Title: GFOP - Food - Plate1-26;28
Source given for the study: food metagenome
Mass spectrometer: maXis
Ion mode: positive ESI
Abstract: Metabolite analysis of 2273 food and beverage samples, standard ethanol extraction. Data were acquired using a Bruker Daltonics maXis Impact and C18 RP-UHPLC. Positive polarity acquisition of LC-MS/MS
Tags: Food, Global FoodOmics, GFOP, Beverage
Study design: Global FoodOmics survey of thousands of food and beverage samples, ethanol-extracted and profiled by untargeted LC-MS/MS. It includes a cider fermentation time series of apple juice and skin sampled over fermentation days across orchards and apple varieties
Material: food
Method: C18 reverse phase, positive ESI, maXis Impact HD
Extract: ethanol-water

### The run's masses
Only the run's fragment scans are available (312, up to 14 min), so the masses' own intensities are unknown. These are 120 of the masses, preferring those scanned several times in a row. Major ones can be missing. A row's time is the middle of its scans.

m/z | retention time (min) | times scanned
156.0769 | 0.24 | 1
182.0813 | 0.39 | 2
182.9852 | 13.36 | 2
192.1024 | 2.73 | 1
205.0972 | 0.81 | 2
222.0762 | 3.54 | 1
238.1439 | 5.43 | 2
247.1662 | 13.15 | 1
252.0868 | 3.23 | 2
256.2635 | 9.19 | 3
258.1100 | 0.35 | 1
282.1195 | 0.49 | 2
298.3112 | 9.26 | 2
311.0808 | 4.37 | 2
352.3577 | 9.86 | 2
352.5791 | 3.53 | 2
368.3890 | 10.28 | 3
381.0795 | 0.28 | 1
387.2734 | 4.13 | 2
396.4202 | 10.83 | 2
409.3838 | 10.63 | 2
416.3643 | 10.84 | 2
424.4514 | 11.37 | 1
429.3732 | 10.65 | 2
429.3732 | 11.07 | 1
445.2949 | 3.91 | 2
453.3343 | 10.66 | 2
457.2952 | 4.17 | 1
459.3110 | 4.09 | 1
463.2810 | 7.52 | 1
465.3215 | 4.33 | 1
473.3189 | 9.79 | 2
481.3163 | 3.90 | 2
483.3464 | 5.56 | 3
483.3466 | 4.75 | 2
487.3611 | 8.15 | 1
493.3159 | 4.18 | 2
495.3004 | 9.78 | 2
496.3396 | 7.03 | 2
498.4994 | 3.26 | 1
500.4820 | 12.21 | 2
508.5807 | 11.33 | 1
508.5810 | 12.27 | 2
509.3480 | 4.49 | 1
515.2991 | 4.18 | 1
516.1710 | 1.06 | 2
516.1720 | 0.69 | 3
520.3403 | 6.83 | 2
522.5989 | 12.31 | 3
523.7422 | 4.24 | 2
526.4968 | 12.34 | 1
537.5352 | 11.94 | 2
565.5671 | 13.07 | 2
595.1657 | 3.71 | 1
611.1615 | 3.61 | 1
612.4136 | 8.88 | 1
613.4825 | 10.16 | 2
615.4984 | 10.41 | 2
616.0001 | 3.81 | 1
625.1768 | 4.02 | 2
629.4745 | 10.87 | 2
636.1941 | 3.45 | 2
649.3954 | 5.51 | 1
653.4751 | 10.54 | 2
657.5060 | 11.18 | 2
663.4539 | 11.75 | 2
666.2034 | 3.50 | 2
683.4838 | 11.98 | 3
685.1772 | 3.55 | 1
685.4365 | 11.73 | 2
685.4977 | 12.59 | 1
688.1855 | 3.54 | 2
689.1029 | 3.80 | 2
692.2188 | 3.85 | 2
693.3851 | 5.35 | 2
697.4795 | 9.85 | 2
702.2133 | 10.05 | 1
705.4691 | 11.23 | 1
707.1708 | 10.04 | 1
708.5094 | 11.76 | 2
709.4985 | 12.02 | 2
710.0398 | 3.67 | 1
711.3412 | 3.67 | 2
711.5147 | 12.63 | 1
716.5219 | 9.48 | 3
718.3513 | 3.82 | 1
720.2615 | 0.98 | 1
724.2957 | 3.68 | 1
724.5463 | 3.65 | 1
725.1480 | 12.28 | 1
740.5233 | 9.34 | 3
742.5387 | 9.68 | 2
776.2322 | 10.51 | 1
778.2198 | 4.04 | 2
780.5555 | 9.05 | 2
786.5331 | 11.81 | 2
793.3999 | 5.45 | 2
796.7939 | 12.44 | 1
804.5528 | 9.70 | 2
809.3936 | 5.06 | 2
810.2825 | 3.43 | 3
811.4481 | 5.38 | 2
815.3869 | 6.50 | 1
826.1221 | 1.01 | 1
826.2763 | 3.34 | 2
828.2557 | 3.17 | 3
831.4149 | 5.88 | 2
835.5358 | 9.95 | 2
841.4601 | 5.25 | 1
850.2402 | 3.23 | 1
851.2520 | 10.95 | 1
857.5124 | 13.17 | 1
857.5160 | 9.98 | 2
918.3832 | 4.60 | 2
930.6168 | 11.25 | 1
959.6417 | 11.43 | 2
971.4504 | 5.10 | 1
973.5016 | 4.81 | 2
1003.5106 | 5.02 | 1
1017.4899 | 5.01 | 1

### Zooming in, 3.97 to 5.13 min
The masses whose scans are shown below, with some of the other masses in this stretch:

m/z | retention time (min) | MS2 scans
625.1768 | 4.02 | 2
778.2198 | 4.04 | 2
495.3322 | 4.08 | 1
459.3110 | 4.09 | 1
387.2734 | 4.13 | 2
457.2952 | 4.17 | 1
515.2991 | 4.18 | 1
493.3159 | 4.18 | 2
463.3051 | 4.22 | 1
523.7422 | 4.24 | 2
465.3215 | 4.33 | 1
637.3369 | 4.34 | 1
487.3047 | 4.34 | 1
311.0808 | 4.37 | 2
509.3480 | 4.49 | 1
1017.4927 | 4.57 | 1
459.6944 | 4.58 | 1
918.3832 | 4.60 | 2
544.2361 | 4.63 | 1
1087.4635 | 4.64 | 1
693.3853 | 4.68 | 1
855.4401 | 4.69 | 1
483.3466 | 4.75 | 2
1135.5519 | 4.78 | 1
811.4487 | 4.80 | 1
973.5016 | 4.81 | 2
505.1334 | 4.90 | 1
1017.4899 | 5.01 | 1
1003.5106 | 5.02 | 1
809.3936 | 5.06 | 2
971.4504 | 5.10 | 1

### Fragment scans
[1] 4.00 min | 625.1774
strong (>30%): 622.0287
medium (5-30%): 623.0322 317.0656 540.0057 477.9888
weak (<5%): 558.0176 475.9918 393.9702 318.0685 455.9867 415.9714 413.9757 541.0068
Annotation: The ion is C28H33O16+. Much of the strong signal is not assigned to this ion.

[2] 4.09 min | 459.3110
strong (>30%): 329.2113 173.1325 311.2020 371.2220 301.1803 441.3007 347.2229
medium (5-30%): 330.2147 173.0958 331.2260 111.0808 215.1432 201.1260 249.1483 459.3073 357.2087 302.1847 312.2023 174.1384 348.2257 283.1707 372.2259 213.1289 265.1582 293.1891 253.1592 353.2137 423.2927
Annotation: Fragment formulas: 371.2220 C23H31O4+, 329.2113 C21H29O3+, 311.2020 C21H27O2+, 173.1325 C13H17+. The ion is C28H43O5+. Confidence 1.00. Class: Steroids and steroid derivatives.
Chance of each structure for C28H44O6 [M+H-H2O]+:
- CC(C)C(C)C1OC1C(C)(O)C1CCC2(O)C3=CC(=O)C4CC(O)C(O)CC4(C)C3CCC12C (0.07)
- C=C(CC(O)C(C)(O)C1CCC2(O)C3=CC(=O)C4CC(O)C(O)CC4(C)C3CCC12C)C(C)C (0.05)
- something else (0.88)

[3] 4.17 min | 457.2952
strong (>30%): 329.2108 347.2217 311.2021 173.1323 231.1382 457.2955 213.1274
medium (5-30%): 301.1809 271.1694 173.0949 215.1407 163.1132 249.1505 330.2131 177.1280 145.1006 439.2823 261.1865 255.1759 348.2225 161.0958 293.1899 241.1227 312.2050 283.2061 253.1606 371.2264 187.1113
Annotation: Fragment formulas: 347.2217 C21H31O4+, 329.2108 C21H29O3+, 311.2021 C21H27O2+, 173.1323 C13H17+. The ion is C28H41O5+. Confidence 0.99.

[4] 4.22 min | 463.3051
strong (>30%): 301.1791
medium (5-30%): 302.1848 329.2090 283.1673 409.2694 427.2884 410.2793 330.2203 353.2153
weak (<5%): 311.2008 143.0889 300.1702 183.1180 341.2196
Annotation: The ion is C27H43O6+.

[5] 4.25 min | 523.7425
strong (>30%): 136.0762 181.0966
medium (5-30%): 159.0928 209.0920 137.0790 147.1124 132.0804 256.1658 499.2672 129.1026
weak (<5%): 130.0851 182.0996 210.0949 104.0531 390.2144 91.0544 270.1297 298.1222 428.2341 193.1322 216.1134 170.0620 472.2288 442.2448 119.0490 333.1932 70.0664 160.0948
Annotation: Fragments with one fitting formula: 136.0762 C8H10NO+, 129.1026 C6H13N2O+. Possible markers: 136.0762 (tyrosine immonium). No confident formula. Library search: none.

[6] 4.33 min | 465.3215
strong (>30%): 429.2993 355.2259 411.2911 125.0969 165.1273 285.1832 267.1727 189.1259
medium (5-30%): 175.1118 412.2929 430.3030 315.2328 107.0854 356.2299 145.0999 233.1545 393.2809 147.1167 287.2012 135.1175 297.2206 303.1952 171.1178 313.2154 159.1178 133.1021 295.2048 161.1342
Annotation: Peaks explained: 429.2993 C27H41O4+, 411.2911 C27H39O3+, 165.1273 C11H17O+, 125.0969 C8H13O+. The ion is C27H45O6+. Confidence 1.00. Class: Steroids and steroid derivatives.
Chance of each structure for C27H44O6 [M+H]+:
- 2-Deoxy-20-hydroxyecdysone, CC(C)(O)CCC(O)C(C)(O)C1CCC2(O)C3=CC(=O)C4CC(O)CCC4(C)C3CCC12C (0.07)
- CC(C)(O)CCC(O)C(C)(O)C1CCC2C3=CC(=O)C4CC(O)C(O)CC4(C)C3CCC21C (0.06)
- something else (0.87)

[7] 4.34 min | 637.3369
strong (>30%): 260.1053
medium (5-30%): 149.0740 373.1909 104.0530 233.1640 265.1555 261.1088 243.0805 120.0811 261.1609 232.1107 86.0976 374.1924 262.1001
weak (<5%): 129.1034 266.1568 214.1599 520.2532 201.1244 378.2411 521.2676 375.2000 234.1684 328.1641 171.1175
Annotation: Fragment formulas: 373.1909 C16H29N4O4S+, 149.0740 C5H13N2OS+. Likely formula C30H48N6O7S ([M+H]+, ion C30H49N6O7S+). Confidence 0.99. Class: Carboxylic acids and derivatives.
Chance of each structure for C30H48N6O7S [M+H]+:
- CSCCC(N)C(=O)NC(CCC(N)=O)C(=O)NC(CC(C)C)C(=O)NC(Cc1ccccc1)C(=O)NC(C(=O)O)C(C)C (in silico) (0.09)
- CCC(C)C(NC(=O)C(CCC(N)=O)NC(=O)C(N)CCSC)C(=O)NC(Cc1ccccc1)C(=O)NC(C(=O)O)C(C)C (in silico) (0.08)
- something else (0.83)

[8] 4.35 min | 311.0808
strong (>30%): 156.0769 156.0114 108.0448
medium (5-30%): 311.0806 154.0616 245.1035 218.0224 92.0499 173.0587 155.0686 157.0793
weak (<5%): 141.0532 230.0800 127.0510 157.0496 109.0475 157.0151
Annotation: Assigned product ions: 156.0769 C6H10N3O2+, 156.0114 C6H6NO2S+, 154.0616 C6H8N3O2+, 108.0448 C6H6NO+. [M+H]+ of C12H14N4O4S, probably Sulfadimethoxine, COc1cc(NS(=O)(=O)c2ccc(N)cc2)nc(OC)n1. Confidence 0.79.
Chance of each structure for C12H14N4O4S [M+H]+:
- Sulfadimethoxine, COc1cc(NS(=O)(=O)c2ccc(N)cc2)nc(OC)n1 (0.79)
- sulphamoprine, COc1cc(OC)nc(NS(=O)(=O)c2ccc(N)cc2)n1 (0.09)
- Sulfadoxine, COc1ncnc(NS(=O)(=O)c2ccc(N)cc2)c1OC (0.05)
- something else (0.07)

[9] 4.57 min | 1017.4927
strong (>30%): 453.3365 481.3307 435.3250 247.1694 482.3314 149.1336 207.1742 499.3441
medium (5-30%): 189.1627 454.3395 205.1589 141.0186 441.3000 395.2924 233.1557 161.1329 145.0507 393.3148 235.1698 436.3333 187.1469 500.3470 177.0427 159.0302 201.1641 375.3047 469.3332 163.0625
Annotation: Assigned ions: 481.3307 C31H45O4+, 453.3365 C30H45O3+, 247.1694 C16H23O2+, 149.1336 C11H17+. The ion is C49H77O22+. Confidence 0.93.

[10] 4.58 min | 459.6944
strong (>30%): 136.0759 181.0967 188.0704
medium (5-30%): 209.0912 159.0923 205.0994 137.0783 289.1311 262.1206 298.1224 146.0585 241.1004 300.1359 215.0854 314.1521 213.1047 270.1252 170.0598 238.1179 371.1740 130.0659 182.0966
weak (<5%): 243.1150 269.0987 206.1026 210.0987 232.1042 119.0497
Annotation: Fragments with one fitting formula: 159.0923 C10H11N2+, 136.0759 C8H10NO+, 130.0659 C9H8N+. Possible markers: 136.0759 (tyrosine immonium). No confident formula. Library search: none.

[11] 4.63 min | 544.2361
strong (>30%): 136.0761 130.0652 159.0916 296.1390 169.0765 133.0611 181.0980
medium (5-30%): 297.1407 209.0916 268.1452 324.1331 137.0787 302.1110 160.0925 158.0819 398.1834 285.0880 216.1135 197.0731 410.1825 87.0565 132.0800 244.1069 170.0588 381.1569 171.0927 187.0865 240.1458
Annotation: Tentative composition C30H31FN5O4+. Confidence 0.59.

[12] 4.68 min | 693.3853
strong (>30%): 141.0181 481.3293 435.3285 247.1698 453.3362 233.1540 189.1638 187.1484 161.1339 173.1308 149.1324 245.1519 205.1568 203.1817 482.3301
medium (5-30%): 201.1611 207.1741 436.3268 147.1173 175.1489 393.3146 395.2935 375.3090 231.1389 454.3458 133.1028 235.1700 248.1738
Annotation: Fragments: 453.3362 C30H45O3+, 435.3285 C30H43O2+, 247.1698 C16H23O2+, 233.1540 C15H21O2+, 189.1638 C14H21+, 141.0181 C6H5O4+. Likely formula C37H56O12 ([M+H]+, ion C37H57O12+). Confidence 0.94.

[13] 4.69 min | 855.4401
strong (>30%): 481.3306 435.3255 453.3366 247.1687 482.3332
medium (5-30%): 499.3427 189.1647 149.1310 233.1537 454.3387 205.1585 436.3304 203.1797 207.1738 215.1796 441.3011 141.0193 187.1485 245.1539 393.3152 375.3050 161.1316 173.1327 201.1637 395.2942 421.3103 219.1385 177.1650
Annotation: Likely formula C43H66O17 ([M+H]+, ion C43H67O17+). Confidence 0.96.
Chance of each structure for C43H66O17 [M+H]+:
- COC(=O)C1(C)CCC2(C(=O)OC3OC(CO)C(O)C(O)C3O)CCC3(C)C(=CCC4C5(C)CCC(OC6OC(C(=O)O)C(O)C(O)C6O)C(C)(CO)C5CCC43C)C2C1 (in silico) (0.11)
- something else (0.89)

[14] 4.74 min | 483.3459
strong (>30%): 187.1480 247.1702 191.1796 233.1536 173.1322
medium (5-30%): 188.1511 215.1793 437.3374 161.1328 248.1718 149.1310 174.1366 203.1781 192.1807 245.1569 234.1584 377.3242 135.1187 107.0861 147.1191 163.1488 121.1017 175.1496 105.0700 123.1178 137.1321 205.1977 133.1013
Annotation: Peaks explained: 247.1702 C16H23O2+, 233.1536 C15H21O2+, 215.1793 C16H23+, 191.1796 C14H23+, 187.1480 C14H19+, 173.1322 C13H17+. The ion is C31H47O4+. Confidence 1.00. Class: Prenol lipids.

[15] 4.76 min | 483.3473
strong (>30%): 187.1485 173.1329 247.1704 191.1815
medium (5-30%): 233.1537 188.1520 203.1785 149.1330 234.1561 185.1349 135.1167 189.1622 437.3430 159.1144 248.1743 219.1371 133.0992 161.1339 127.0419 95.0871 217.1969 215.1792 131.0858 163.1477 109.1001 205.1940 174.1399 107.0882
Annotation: Fragments with one fitting formula: 173.1329 C13H17+, 149.1330 C11H17+, 135.1167 C10H15+, 131.0858 C10H11+. No confident formula. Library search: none.

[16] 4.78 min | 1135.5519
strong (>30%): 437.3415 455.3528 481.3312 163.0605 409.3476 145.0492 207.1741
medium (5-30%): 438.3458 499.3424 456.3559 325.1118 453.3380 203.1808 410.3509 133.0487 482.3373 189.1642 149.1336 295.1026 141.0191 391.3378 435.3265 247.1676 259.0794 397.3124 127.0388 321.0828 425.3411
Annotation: Assigned ions: 481.3312 C31H45O4+, 455.3528 C30H47O3+, 437.3415 C30H45O2+, 163.0605 C6H11O5+. Likely formula C54H86O25 ([M+H]+, ion C54H87O25+). Confidence 0.95. Class: Prenol lipids.

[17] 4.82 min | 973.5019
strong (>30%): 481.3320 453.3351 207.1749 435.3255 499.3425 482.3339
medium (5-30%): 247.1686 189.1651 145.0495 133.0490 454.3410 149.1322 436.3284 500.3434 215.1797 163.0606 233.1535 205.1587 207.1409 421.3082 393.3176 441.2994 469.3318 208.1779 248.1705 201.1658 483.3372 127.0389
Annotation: Fragment formulas: 481.3320 C31H45O4+, 435.3255 C30H43O2+, 207.1749 C14H23O+. Likely formula C48H76O20 ([M+H]+, ion C48H77O20+). Confidence 0.98. Class: Prenol lipids.
Chance of each structure for C48H76O20 [M+H]+:
- Esculentoside L, COC(=O)C1(C)CCC2(C(=O)OC3OC(CO)C(O)C(O)C3O)CCC3(C)C(=CCC4C5(C)CCC(OC6OCC(OC7OC(CO)C(O)C(O)C7O)C(O)C6O)C(C)(CO)C5CCC43C)C2C1 (0.15)
- COC(=O)C1(C)CCC2(C(=O)OC3OC(CO)C(O)C(O)C3O)CCC3(C)C(=CCC4C5(C)CCC(OC6OCC(O)C(OC7OC(CO)C(O)C(O)C7O)C6O)C(C)(CO)C5CCC43C)C2C1 (0.03)
- COC(=O)C1(C)CCC2(C(=O)OC3OC(CO)C(O)C(O)C3O)CCC3(C)C(=CCC4C5(C)CCC(OC6OCC(O)C(O)C6OC6OC(CO)C(O)C(O)C6O)C(C)(CO)C5CCC43C)C2C1 (0.03)
- something else (0.79)

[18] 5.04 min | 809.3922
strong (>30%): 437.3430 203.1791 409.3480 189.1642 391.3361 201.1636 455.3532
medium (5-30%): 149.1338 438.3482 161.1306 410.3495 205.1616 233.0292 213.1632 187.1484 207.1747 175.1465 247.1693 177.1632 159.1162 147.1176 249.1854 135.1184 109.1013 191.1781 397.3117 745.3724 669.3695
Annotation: Fragment formulas: 437.3430 C30H45O2+, 409.3480 C29H45O+, 203.1791 C15H23+. Tentative composition C41H61O16+. Confidence 0.69.
Chance of each structure for C41H60O16 [M+H]+:
- CC1(C)CCC2(C(=O)O)CCC3(C)C(=CCC4C5(C)CCC(OC6OC(C(=O)O)C7OC(O)(C(=O)O)C(OCC(=O)O)OC7C6O)C(C)(CO)C5CCC43C)C2C1 (in silico) (0.13)
- something else (0.87)

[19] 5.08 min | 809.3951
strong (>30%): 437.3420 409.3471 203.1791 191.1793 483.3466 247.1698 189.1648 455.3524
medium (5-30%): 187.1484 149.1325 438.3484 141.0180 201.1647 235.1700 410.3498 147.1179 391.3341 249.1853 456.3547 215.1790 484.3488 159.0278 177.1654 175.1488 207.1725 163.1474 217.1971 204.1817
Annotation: Tentative composition C41H61O16+. Confidence 0.69.
Chance of each structure for C41H60O16 [M+H]+:
- CC1(C)CCC2(C(=O)O)CCC3(C)C(=CCC4C5(C)CCC(OC6OC(C(=O)O)C7OC(O)(C(=O)O)C(OCC(=O)O)OC7C6O)C(C)(CO)C5CCC43C)C2C1 (in silico) (0.13)
- something else (0.87)

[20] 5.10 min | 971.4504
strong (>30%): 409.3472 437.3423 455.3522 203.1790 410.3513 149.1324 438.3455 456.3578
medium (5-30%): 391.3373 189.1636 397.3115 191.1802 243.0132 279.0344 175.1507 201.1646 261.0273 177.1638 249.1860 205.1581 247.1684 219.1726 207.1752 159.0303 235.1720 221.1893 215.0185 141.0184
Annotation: Fragment formulas: 455.3522 C30H47O3+, 437.3423 C30H45O2+, 409.3472 C29H45O+. Tentative composition C47H71O21+. Confidence 0.76.

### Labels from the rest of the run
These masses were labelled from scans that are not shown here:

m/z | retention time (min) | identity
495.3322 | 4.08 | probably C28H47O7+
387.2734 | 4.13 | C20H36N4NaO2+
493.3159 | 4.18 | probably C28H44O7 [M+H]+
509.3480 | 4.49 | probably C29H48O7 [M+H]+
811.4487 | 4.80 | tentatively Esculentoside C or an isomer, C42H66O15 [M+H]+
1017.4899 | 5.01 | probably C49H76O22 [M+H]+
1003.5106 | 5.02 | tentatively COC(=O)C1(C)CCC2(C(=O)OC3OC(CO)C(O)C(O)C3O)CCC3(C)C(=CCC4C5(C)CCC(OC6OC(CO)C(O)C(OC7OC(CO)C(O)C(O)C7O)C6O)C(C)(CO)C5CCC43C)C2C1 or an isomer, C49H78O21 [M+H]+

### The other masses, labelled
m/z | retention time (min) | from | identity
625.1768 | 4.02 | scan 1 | probably C28H33O16+ (the spectrum may be mixed)
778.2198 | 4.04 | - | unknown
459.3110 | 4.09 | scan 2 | C28H43O5+
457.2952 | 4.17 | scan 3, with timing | probably [M+H-2H2O]+ of the molecule that gives 493.3159 (C28H44O7)
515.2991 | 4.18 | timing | probably [M+Na]+ of the molecule that gives 493.3159 (C28H44O7)
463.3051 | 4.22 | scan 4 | probably C27H43O6+
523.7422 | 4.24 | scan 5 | unknown
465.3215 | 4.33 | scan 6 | C27H45O6+
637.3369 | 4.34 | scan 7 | probably C30H48N6O7S [M+H]+
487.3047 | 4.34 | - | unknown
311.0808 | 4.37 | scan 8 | likely Sulfadimethoxine, C12H14N4O4S [M+H]+, often an added standard
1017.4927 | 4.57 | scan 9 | C49H77O22+
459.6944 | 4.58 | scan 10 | unknown
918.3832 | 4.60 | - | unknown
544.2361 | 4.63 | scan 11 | tentatively C30H31FN5O4+
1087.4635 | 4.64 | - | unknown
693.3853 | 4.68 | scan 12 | probably C37H56O12 [M+H]+
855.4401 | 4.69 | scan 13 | probably C43H66O17 [M+H]+
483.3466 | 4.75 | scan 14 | C31H47O4+
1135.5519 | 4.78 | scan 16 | probably C54H86O25 [M+H]+
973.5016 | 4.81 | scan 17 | probably C48H76O20 [M+H]+
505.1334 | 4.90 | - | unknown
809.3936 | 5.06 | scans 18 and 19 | tentatively C41H61O16+
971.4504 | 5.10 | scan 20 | tentatively C47H71O21+

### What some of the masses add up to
- At 4.18 min, 3 masses probably come from one molecule, C28H44O7: 493.3159 [M+H]+, 515.2991 [M+Na]+ and 457.2952 [M+H-2H2O]+.